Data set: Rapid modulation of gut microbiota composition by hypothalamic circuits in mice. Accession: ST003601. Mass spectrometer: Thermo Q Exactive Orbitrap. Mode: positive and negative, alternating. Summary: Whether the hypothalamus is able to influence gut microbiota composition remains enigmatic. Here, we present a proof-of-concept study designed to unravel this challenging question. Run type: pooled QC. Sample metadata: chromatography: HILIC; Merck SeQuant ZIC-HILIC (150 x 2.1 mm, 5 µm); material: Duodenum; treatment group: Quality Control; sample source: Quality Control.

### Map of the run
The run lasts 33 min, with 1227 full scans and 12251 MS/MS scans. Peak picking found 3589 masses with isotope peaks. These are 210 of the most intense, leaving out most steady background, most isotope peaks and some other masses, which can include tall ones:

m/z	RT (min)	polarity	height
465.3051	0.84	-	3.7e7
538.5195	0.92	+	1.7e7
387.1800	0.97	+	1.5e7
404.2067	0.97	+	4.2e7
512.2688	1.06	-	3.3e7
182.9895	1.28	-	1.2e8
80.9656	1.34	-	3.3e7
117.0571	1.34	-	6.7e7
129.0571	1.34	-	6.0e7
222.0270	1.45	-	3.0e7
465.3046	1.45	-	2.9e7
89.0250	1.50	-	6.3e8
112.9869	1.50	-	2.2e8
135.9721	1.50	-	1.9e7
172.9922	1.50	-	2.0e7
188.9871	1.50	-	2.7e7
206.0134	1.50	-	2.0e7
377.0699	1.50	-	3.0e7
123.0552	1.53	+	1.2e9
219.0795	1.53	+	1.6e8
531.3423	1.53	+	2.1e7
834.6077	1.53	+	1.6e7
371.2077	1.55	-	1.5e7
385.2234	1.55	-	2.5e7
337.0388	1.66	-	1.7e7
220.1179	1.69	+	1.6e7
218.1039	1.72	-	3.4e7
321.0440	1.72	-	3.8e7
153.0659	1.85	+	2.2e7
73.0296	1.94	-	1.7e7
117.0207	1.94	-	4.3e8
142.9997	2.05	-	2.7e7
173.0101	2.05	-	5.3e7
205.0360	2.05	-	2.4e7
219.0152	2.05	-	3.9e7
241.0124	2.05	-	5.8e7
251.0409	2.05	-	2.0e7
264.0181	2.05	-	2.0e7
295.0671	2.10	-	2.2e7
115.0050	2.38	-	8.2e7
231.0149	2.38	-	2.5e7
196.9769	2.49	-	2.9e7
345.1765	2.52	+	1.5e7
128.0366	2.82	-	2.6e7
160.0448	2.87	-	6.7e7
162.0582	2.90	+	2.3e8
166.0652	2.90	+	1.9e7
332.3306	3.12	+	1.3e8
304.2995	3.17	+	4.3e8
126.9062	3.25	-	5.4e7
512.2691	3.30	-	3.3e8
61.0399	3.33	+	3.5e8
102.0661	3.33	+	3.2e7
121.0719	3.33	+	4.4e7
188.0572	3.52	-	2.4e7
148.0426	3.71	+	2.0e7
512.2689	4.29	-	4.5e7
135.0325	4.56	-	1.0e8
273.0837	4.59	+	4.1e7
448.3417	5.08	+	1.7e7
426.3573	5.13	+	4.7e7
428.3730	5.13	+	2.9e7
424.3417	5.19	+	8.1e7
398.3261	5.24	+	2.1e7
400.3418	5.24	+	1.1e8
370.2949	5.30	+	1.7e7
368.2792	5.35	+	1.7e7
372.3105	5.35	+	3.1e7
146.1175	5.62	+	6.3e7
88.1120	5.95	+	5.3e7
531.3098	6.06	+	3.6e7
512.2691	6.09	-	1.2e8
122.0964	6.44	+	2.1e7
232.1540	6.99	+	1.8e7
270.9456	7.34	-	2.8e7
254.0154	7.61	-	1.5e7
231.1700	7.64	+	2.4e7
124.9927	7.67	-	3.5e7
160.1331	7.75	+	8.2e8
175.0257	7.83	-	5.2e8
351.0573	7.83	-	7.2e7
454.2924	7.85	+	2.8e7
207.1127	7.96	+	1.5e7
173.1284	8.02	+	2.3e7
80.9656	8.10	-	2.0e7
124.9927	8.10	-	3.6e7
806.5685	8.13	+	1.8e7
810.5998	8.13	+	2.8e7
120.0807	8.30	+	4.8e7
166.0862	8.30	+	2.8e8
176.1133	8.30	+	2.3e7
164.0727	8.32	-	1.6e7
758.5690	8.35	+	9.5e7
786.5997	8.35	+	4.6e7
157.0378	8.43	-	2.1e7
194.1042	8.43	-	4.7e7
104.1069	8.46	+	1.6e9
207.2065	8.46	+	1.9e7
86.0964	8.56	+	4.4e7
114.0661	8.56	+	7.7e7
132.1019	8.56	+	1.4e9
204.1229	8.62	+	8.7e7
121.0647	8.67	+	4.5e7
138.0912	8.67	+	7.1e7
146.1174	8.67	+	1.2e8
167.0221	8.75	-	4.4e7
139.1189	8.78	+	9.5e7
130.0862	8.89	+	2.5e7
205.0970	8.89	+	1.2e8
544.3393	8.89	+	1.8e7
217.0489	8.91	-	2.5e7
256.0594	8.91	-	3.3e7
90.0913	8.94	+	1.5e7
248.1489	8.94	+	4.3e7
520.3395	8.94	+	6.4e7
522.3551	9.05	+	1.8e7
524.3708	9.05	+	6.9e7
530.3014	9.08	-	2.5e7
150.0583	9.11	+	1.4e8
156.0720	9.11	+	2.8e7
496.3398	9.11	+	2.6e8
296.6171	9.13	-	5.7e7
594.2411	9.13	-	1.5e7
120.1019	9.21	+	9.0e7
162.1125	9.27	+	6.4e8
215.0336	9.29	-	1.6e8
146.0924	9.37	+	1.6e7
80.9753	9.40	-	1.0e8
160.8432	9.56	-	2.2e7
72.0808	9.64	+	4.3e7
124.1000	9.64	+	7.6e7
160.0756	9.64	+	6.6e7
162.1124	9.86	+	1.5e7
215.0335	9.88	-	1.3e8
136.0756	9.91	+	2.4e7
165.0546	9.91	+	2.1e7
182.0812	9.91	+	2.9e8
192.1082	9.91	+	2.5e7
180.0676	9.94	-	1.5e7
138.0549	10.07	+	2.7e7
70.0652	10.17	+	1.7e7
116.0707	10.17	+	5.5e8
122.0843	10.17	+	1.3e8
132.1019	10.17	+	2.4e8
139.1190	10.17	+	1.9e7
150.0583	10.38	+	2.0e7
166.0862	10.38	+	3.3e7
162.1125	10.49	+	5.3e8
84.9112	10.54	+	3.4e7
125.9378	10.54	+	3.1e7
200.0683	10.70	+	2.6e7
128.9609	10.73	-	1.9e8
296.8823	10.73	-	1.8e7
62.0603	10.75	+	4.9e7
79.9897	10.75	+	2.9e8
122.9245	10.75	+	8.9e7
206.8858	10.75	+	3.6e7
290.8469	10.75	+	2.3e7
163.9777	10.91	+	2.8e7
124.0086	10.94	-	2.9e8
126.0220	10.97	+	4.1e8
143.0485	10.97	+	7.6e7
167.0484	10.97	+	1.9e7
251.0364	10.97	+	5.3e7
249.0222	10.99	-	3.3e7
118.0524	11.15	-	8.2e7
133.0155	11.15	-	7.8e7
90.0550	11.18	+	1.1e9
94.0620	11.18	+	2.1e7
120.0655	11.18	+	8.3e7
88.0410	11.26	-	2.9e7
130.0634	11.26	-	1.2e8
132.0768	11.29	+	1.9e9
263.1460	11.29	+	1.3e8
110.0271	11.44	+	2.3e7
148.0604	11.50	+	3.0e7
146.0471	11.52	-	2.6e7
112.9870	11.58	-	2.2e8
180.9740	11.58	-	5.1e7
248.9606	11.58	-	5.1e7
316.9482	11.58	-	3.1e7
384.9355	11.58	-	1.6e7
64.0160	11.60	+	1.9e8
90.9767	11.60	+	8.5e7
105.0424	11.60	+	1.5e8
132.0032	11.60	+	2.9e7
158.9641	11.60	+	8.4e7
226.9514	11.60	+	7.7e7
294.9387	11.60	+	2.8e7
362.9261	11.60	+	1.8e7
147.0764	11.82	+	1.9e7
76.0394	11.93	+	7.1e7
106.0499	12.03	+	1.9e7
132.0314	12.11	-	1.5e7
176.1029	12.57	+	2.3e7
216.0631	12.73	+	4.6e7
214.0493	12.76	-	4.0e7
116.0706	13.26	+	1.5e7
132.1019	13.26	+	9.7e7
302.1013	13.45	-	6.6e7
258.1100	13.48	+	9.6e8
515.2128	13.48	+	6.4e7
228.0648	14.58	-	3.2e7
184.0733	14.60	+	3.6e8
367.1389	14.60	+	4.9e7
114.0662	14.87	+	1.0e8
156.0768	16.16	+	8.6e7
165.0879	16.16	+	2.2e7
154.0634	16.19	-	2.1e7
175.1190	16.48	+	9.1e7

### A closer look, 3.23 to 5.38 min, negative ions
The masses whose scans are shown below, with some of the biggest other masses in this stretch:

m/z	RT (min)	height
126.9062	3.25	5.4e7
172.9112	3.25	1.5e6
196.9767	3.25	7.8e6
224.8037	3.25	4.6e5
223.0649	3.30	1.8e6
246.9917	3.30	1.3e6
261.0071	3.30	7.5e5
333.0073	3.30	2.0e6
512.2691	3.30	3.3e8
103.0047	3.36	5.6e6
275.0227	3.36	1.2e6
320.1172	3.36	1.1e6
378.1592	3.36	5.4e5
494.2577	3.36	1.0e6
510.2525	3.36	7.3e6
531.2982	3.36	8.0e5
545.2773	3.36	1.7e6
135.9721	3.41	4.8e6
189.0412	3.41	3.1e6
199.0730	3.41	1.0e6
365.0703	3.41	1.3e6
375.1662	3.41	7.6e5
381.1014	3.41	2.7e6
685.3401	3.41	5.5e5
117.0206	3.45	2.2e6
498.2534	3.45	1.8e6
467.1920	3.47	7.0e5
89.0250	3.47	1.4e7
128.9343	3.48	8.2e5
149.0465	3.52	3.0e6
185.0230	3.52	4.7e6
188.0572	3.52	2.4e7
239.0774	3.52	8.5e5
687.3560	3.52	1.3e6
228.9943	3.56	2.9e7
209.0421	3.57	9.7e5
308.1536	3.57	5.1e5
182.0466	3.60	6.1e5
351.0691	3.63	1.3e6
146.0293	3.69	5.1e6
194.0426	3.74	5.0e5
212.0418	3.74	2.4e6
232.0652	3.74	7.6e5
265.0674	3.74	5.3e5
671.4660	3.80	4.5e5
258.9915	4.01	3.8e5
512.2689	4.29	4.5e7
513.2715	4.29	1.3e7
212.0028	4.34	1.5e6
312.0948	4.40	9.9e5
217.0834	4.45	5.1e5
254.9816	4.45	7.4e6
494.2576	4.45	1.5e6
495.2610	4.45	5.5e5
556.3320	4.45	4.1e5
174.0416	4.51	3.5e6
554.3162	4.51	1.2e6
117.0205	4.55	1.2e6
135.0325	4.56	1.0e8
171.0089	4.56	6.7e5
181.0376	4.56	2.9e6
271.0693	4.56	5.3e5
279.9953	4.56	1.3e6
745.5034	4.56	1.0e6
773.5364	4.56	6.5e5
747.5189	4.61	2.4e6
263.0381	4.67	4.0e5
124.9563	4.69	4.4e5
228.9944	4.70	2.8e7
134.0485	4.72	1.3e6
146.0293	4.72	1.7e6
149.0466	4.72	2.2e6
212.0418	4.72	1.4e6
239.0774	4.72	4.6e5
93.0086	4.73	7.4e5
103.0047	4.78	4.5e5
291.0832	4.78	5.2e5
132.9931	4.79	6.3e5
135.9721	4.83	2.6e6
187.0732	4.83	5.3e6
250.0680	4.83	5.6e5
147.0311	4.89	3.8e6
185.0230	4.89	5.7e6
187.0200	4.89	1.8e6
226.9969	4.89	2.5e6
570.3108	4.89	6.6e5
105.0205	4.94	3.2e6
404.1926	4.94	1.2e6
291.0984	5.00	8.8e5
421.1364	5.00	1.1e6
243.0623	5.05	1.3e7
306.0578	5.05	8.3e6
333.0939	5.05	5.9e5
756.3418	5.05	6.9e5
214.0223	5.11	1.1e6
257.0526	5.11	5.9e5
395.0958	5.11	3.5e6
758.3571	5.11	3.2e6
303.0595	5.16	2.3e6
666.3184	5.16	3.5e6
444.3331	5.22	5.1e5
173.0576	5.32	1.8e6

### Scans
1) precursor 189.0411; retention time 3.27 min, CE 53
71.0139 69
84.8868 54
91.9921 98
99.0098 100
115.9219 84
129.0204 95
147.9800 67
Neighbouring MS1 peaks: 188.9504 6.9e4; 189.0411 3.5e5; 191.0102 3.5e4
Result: Ion formula probably C7H9O6-. This scan alone may not settle the call. Much of the strong signal is not assigned to this ion.

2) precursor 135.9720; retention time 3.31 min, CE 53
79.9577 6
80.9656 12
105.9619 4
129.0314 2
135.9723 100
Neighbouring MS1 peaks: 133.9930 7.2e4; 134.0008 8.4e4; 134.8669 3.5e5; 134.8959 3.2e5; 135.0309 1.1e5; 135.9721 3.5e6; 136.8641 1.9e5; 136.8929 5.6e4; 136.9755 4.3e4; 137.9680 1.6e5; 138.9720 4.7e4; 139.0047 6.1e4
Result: Reads as inorganic or metal-containing ion. This scan alone may not settle the call.

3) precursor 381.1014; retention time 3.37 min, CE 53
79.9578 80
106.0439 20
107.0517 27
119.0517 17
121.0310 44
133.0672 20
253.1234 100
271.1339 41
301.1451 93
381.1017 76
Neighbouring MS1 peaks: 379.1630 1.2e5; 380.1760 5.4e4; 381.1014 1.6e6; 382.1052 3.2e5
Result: [M-H]- of C18H22O7S; best candidate, uncertain: Enterodiol sulfate, O=S(=O)(O)Oc1cccc(CC(CO)C(CO)Cc2cccc(O)c2)c1. Class: Dibenzylbutane lignans.
Annotated peaks:
- m/z 253.1234 C17H17O2-
- m/z 271.1339 C17H19O3-
- m/z 301.1451 C18H21O4- loss of SO3
- m/z 381.1017 C18H21O7S- (precursor)
Possible structures for C18H22O7S [M-H]- (probability):
- Enterodiol sulfate, O=S(=O)(O)Oc1cccc(CC(CO)C(CO)Cc2cccc(O)c2)c1 (54%)
- not listed (46%)

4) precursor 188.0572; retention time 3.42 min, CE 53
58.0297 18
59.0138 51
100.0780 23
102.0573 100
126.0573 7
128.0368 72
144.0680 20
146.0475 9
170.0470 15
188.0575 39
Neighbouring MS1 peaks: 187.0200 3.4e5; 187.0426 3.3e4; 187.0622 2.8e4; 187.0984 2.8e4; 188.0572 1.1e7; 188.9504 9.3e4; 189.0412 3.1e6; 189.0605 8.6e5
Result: Mass differences fit CO2 to 144.0680, C2H4O2 to 128.0368, C3H2O3 to 102.0573, C5H7NO3 to 59.0138. Low-mass fragments fit 146.0475 C6H4N5-, 59.0138 C2H3O2-, 58.0297 C2H4NO-. Formula: undetermined. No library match.

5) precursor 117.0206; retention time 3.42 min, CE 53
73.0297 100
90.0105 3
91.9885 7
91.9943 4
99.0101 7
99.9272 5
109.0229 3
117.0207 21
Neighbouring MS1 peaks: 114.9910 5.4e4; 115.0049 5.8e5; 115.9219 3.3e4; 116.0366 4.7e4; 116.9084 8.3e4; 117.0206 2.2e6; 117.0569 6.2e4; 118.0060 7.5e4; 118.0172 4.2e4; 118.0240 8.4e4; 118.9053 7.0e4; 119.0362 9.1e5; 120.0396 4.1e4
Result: Mass differences fit CO2 to 73.0297. Low-mass fragments fit 73.0297 C3H5O2-. Formula: undetermined. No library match.

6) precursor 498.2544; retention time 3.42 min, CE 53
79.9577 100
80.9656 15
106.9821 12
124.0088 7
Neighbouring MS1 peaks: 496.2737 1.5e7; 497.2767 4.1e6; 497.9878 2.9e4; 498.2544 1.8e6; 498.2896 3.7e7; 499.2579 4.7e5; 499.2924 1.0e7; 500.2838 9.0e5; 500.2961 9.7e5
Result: C25H40NO7S-; most likely C25H41NO7S as [M-H]-. No structure assigned. The spectrum may be mixed.
Annotated peaks:
- m/z 80.9656 HO3S-
Possible structures for C25H41NO7S [M-H]- (probability):
- CC(CC(=O)NCCS(=O)(=O)O)C1CCC2C3C(=O)CC4CC(O)CCC4(C)C3CC(O)C12C (in silico) (12%)
- not listed (88%)

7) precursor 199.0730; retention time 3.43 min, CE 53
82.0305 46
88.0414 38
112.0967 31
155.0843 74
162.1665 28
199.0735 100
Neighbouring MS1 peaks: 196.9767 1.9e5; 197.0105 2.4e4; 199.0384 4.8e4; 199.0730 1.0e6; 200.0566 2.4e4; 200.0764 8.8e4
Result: Ion formula probably C8H11N2O4-. This scan alone may not settle the call.

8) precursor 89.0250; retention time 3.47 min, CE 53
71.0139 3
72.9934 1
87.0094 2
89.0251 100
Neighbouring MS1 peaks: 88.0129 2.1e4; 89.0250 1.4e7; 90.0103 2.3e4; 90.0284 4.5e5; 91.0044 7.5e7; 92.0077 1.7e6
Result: C3H5O3-; most likely C3H6O3 as [M-H]-. No structure assigned.
Annotated peaks:
- m/z 71.0139 C3H3O2- loss of H2O
- m/z 72.9934 C2HO3- loss of CH4
- m/z 89.0251 C3H5O3- (precursor)
Possible structures for C3H6O3 [M-H]- (probability):
- Lactic acid, CC(O)C(=O)O (24%)
- 1,1-dihydroxypropan-2-one, CC(=O)C(O)O (8%)
- Dihydroxyacetone, O=C(CO)CO (6%)
- prop-2-ene-1,1,2-triol, C=C(O)C(O)O (5%)
- 3,3-dihydroxypropanal, O=CCC(O)O (4%)
- not listed (53%)

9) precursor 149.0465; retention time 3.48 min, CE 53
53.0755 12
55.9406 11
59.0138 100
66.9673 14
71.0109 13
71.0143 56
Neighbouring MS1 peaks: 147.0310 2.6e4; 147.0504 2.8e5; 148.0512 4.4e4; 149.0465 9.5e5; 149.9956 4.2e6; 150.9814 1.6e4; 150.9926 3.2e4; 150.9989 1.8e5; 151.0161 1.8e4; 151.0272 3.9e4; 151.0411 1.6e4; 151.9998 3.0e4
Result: Low-mass fragments fit 71.0143 C3H3O2-, 59.0138 C2H3O2-. Formula: undetermined. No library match.

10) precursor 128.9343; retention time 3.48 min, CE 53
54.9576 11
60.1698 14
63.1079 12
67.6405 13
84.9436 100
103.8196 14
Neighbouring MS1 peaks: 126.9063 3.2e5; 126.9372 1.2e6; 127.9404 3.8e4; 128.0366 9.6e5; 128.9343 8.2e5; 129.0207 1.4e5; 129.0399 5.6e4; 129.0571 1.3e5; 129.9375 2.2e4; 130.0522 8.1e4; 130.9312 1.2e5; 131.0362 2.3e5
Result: Reads as inorganic or metal-containing ion. This scan alone may not settle the call.

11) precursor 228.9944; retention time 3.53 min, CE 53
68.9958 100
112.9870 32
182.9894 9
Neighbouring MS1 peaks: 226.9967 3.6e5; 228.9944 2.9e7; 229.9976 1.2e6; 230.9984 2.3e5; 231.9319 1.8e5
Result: Ion formula C4H3F6O4-; adduct and structure open. Class: Organooxygen compounds.
Annotated peaks:
- m/z 68.9958 CF3-
- m/z 182.9894 C3HF6O2- loss of CH2O2

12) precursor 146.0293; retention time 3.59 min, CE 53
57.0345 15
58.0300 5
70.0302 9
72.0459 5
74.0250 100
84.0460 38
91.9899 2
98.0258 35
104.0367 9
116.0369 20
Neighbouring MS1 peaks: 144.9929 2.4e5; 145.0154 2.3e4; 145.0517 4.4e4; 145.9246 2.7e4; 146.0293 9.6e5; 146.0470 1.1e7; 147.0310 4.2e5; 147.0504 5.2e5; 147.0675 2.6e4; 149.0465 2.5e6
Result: Mass differences fit CH4S to 98.0258. Low-mass fragments fit 84.0460 C4H6NO-, 74.0250 C2H4NO2-, 72.0459 C3H6NO-, 70.0302 C3H4NO-, 57.0345 C3H5O-. Formula: undetermined. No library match. The spectrum may be mixed.

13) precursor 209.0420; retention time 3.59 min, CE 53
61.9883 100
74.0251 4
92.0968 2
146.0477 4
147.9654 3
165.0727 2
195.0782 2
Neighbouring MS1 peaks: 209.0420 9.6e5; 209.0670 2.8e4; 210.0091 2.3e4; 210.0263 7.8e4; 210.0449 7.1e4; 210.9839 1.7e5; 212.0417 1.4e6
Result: Ranked ion formulas (unconfirmed): C5H9N2O7-, score 0.21. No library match.

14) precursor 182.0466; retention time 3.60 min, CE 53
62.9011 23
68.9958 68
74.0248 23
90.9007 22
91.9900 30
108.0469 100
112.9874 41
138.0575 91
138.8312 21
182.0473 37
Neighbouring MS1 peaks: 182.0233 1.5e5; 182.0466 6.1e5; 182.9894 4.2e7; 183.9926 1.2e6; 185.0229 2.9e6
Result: Mass differences fit CO2 to 138.0575, C2H2O3 to 108.0469. Low-mass fragments fit 74.0248 C2H4NO2-. Formula: undetermined. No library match.

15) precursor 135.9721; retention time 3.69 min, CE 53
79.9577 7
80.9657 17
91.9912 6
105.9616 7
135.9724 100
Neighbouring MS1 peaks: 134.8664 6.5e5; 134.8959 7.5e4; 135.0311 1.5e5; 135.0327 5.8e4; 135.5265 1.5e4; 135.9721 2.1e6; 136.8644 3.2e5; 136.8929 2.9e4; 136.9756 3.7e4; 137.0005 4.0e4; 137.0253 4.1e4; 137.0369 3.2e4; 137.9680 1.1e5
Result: Reads as inorganic or metal-containing ion. This scan alone may not settle the call.

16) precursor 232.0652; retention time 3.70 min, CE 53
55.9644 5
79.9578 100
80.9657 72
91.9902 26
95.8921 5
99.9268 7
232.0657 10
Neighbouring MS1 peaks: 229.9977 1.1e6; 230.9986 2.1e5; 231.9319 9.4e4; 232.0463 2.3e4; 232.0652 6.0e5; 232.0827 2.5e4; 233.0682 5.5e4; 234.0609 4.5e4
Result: Ranked ion formulas (unconfirmed): C9H14NO4S-, score 0.61. If right, neutral C9H15NO4S, [M-H]-. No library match.

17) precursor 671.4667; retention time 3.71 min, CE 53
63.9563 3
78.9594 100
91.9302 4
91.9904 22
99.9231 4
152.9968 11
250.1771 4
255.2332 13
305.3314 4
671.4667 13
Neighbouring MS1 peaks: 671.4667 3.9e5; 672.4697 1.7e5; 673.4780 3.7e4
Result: C37H68O8P-; most likely C37H69O8P as [M-H]-. No structure assigned. Class: Glycerophospholipids.
Annotated peaks:
- m/z 78.9594 O3P-
- m/z 152.9968 C3H6O5P-
- m/z 255.2332 C16H31O2-
- m/z 671.4667 C37H68O8P- (precursor)

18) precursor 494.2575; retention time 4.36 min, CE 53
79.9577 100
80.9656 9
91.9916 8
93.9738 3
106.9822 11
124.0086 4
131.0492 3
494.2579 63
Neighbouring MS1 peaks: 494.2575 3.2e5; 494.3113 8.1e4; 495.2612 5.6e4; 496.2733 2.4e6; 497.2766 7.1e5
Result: C26H40NO6S-; most likely C26H41NO6S as [M-H]-. No structure assigned.
Annotated peaks:
- m/z 80.9656 HO3S-
- m/z 494.2579 C26H40NO6S- (precursor)
Possible structures for C26H41NO6S [M-H]- (probability):
- CC(=CCC(=O)NCCS(=O)(=O)O)C1CCC2C3C(O)CC4CC(=O)CCC4(C)C3CCC12C (6%)
- CC(CCC(=O)NCCS(=O)(=O)O)C1CCC2C3C=CC4CC(=O)CCC4(C)C3CC(O)C12C (in silico) (4%)
- not listed (90%)

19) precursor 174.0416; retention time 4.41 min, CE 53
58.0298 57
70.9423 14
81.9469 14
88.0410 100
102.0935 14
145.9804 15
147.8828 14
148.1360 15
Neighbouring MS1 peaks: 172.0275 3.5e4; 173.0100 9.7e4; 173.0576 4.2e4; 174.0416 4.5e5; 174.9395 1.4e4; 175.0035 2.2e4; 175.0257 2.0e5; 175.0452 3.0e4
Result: Mass differences fit C3H2O3 to 88.0410. Low-mass fragments fit 58.0298 C2H4NO-. Formula: undetermined. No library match.

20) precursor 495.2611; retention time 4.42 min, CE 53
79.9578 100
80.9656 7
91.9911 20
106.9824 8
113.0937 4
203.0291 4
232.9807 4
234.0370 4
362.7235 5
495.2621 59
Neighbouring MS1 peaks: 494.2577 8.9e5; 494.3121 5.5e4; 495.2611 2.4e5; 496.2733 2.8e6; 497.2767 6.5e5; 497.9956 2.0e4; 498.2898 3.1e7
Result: C26H40NO6S-; most likely C26H41NO6S as [M-H]-. No structure assigned. Class: Steroids and steroid derivatives. What was isolated is the M+1 isotope of that ion.

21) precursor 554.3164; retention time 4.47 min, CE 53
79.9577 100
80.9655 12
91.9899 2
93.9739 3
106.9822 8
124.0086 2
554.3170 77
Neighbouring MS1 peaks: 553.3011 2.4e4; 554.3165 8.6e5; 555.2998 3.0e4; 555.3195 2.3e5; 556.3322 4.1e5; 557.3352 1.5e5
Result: C29H48NO7S-; most likely C29H49NO7S as [M-H]-. No structure assigned. This scan alone may not settle the call.
Annotated peaks:
- m/z 80.9655 HO3S-
- m/z 554.3170 C29H48NO7S- (precursor)

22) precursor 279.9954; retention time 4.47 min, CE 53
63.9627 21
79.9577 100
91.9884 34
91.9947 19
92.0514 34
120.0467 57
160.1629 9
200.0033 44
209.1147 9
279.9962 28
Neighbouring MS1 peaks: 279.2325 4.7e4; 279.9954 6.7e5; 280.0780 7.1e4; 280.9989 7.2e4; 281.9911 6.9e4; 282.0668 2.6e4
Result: Ion formula probably C8H10NO6S2-.
Annotated peaks:
- m/z 92.0514 C6H6N-
- m/z 200.0033 C7H6NO4S- loss of CH4O2S
- m/z 279.9962 C8H10NO6S2- (precursor)

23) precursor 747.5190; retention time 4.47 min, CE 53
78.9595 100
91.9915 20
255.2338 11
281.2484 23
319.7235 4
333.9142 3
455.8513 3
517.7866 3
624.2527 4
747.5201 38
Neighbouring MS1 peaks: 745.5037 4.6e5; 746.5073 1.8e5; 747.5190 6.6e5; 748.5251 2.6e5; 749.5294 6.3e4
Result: Likely the lipid PA 36:1 (C39H75O8P, [M+HCOO]-). This scan alone may not settle the call.
Annotated peaks:
- m/z 78.9595 O3P-
- m/z 255.2338 C16H31O2-
- m/z 281.2484 C18H33O2-
- m/z 747.5201 C40H76O10P- (precursor)

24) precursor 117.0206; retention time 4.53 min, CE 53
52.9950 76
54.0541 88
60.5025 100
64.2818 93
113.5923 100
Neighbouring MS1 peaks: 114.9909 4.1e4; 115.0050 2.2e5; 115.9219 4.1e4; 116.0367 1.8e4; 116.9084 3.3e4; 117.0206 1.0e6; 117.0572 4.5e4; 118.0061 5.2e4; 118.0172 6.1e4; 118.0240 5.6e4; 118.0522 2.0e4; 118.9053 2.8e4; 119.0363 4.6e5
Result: Ion formula probably C5HN4-. Another ion of the same compound would help confirm this. Much of the strong signal is not assigned to this ion.

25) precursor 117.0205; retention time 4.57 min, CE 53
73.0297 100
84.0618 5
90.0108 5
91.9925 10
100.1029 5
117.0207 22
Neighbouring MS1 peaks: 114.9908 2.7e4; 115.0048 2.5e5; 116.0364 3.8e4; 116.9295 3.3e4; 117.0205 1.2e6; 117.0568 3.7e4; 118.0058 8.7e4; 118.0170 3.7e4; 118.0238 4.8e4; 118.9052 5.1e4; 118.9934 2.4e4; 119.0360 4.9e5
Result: Ion formula probably C5HN4-. Another ion of the same compound would help confirm this.

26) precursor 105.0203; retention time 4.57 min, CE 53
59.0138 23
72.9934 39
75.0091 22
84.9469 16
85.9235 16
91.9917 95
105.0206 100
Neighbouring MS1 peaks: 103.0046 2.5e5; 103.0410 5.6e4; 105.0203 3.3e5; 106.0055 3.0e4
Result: Mass differences fit CH2O to 75.0091, CH4O to 72.9934, CH2O2 to 59.0138. Low-mass fragments fit 75.0091 C2H3O3-, 72.9934 C2HO3-, 59.0138 C2H3O2-. Formula: undetermined. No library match.

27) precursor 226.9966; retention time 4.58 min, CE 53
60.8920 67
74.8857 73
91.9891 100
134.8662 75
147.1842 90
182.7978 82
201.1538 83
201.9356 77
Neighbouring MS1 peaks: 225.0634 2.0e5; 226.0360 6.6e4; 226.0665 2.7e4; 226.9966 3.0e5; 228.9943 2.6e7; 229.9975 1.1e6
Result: Reads as inorganic or metal-containing ion.

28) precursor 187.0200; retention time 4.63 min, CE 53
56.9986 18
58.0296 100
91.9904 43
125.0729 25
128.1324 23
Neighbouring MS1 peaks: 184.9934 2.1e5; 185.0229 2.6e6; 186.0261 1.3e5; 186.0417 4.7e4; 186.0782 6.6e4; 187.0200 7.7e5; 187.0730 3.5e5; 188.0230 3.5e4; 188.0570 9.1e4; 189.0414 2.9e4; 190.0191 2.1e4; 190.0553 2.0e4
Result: Low-mass fragments fit 58.0296 C2H4NO-, 56.9986 C2HO2-. Formula: undetermined. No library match.

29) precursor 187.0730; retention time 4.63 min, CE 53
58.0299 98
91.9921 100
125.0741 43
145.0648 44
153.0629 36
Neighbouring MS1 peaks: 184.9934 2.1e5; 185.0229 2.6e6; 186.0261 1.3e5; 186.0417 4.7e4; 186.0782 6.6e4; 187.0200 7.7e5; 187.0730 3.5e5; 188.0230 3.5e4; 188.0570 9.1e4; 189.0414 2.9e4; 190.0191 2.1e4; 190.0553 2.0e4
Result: Ion formula probably C7H11N2O4-. This scan alone may not settle the call. Much of the strong signal is not assigned to this ion. The spectrum may be mixed.

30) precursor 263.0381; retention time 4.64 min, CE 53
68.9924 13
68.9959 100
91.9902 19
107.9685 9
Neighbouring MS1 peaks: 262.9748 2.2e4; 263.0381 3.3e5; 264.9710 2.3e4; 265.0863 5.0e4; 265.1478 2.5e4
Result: Ion formula probably C7H10F3O7-. Another ion of the same compound would help confirm this.
Annotated peaks:
- m/z 68.9959 CF3-

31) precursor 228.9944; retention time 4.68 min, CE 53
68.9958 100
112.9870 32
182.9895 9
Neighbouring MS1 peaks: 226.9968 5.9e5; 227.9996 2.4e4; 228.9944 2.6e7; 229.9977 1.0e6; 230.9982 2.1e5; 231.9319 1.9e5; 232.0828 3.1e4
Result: Ion formula C4H3F6O4-; adduct and structure open. Class: Organooxygen compounds.
Annotated peaks:
- m/z 68.9958 CF3-
- m/z 182.9895 C3HF6O2- loss of CH2O2

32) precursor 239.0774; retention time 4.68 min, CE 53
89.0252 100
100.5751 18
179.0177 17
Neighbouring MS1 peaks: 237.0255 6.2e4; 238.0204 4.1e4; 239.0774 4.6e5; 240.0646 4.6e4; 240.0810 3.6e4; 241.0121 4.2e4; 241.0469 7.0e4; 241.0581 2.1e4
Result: Ion formula probably C8H15O8-. This scan alone may not settle the call.
Annotated peaks:
- m/z 89.0252 C3H5O3-

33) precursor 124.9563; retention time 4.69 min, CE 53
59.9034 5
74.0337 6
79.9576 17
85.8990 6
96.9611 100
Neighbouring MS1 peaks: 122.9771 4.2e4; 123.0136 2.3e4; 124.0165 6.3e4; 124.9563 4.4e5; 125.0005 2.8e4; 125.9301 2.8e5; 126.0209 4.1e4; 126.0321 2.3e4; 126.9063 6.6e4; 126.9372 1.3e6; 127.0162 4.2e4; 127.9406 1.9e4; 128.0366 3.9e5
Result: Reads as inorganic or metal-containing ion.

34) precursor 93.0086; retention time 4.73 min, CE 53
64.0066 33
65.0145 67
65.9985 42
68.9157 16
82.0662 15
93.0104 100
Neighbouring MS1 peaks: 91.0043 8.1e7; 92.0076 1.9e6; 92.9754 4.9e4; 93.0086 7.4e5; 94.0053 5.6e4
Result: Mass differences fit HCN to 65.9985, CO to 65.0145. Formula: undetermined. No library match.

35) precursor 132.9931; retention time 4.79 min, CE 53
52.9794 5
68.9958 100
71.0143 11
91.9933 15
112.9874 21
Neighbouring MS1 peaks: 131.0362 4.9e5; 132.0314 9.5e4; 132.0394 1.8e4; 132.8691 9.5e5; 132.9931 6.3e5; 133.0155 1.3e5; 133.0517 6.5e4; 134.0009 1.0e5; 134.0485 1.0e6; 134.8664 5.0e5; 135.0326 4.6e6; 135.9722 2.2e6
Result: Low-mass fragments fit 71.0143 C3H3O2-. Formula: undetermined. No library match. The spectrum may be mixed.

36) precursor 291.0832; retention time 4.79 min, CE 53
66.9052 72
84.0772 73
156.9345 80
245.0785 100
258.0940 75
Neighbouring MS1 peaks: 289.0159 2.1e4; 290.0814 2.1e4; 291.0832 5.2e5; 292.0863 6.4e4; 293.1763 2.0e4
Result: Ion formula probably C10H15N2O8-. Much of the strong signal is not assigned to this ion.

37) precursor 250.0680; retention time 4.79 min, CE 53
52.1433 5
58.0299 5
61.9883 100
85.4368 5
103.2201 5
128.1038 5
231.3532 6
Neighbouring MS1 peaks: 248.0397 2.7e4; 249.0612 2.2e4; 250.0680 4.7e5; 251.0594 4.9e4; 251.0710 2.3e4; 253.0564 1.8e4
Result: Ion formula probably C7H12N3O7-.
Annotated peaks:
- m/z 58.0299 C2H4NO-

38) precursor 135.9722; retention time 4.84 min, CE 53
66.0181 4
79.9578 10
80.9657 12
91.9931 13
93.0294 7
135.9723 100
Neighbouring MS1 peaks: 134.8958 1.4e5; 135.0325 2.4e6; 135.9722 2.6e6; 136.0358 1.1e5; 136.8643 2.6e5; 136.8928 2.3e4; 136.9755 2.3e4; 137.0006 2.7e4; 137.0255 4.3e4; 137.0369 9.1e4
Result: Reads as inorganic or metal-containing ion. This scan alone may not settle the call.

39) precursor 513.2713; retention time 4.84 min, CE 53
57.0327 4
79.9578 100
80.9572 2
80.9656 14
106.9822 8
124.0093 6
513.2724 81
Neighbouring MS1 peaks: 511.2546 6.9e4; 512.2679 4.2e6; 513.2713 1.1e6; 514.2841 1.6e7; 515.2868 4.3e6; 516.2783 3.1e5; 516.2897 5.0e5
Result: C26H42NO7S-; most likely C26H43NO7S as [M-H]-. No structure assigned. Class: Steroids and steroid derivatives. What was isolated is the M+1 isotope of that ion.

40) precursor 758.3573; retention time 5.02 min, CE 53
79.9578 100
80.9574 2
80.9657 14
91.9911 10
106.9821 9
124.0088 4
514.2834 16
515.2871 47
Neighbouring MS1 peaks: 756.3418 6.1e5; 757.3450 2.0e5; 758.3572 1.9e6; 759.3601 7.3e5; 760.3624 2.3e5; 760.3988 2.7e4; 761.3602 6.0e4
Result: Ranked ion formulas (unconfirmed): C43H57N3O3PS2-, score 0.20. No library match.

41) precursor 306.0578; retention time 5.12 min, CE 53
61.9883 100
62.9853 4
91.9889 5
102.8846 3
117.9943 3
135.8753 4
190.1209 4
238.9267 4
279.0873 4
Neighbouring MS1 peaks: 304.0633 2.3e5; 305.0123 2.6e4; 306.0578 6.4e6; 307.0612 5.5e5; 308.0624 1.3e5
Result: Ranked ion formulas (unconfirmed): C9H12N3O9-, score 0.56. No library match.

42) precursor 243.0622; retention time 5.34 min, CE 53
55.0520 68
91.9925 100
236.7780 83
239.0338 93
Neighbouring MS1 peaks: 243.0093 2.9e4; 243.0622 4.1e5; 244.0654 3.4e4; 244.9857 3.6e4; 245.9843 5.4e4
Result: Ion formula probably C9H11N2O6-. Much of the strong signal is not assigned to this ion.

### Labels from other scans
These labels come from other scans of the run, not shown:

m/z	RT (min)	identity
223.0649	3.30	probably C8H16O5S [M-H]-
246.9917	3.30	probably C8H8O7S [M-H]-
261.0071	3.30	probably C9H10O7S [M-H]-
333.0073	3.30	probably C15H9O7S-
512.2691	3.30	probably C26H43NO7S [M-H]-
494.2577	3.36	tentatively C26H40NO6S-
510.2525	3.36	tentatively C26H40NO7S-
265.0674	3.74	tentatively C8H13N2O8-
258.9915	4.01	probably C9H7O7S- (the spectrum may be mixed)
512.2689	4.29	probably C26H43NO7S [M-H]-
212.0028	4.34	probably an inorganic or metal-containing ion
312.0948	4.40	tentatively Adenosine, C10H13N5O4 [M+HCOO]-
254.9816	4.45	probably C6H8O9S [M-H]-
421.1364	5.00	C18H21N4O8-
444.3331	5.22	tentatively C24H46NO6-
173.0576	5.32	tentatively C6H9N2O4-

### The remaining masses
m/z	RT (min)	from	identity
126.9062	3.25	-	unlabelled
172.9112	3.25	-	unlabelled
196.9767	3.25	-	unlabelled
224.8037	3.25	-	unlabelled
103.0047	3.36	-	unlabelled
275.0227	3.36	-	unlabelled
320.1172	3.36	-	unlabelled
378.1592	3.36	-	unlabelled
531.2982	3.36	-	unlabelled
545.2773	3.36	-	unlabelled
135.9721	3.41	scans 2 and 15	probably an inorganic or metal-containing ion
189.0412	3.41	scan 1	tentatively C7H9O6- (the spectrum may be mixed)
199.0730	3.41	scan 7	tentatively C8H11N2O4-
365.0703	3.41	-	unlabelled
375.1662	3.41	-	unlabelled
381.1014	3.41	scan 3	tentatively Enterodiol sulfate, C18H22O7S [M-H]-
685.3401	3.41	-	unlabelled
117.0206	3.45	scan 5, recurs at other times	unlabelled (perhaps background, or a peak's tail)
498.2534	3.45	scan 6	probably C25H41NO7S [M-H]- (the spectrum may be mixed)
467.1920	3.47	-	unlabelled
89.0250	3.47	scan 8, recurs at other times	probably C3H6O3 [M-H]- (perhaps background, or a peak's tail)
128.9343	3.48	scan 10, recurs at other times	probably an inorganic or metal-containing ion (perhaps background, or a peak's tail)
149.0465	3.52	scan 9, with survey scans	probably an isotope peak of 146.0470
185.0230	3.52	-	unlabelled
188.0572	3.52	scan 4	unlabelled
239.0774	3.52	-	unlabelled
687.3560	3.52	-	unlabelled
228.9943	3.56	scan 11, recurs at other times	C4H3F6O4- (perhaps background, or a peak's tail)
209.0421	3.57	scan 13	unlabelled
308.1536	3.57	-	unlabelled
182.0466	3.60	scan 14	unlabelled
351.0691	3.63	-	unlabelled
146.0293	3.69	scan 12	unlabelled
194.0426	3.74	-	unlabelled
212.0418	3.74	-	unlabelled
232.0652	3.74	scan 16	unlabelled
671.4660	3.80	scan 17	probably C37H69O8P [M-H]-
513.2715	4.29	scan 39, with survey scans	probably an isotope peak of 512.2689
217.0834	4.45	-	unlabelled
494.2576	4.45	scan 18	probably C26H41NO6S [M-H]-
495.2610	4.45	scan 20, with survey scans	probably an isotope peak of 494.2576
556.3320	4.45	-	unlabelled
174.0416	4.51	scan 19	unlabelled
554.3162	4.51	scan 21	probably C29H49NO7S [M-H]-
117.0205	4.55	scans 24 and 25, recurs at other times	tentatively C5HN4- (the spectrum may be mixed) (perhaps background, or a peak's tail)
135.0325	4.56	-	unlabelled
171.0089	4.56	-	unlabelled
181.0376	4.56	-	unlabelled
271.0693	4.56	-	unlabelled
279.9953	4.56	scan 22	tentatively C8H10NO6S2-
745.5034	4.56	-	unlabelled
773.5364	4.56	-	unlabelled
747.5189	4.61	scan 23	likely PA 36:1, C39H75O8P [M+HCOO]-
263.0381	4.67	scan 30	tentatively C7H10F3O7-
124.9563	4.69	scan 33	probably an inorganic or metal-containing ion
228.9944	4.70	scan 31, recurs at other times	C4H3F6O4- (perhaps background, or a peak's tail)
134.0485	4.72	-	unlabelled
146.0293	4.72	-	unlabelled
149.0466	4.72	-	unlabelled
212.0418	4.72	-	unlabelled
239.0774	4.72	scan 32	tentatively C8H15O8-
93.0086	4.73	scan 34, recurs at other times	unlabelled (perhaps background, or a peak's tail)
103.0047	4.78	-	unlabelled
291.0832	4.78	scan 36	tentatively C10H15N2O8- (the spectrum may be mixed)
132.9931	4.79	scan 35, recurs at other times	unlabelled (perhaps background, or a peak's tail)
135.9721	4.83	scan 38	probably an inorganic or metal-containing ion
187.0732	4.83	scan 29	tentatively C7H11N2O4- (the spectrum may be mixed)
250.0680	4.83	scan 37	tentatively C7H12N3O7-
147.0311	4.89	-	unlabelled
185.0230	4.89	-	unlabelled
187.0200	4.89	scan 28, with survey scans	probably an isotope peak of 185.0230
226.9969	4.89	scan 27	probably an inorganic or metal-containing ion
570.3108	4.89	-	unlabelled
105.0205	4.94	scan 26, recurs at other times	unlabelled (perhaps background, or a peak's tail)
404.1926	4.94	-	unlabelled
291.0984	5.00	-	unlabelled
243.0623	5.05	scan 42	tentatively C9H11N2O6- (the spectrum may be mixed)
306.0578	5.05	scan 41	unlabelled
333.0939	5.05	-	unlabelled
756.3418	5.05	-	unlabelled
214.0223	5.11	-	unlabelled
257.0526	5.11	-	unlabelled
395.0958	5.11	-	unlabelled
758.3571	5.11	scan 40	unlabelled
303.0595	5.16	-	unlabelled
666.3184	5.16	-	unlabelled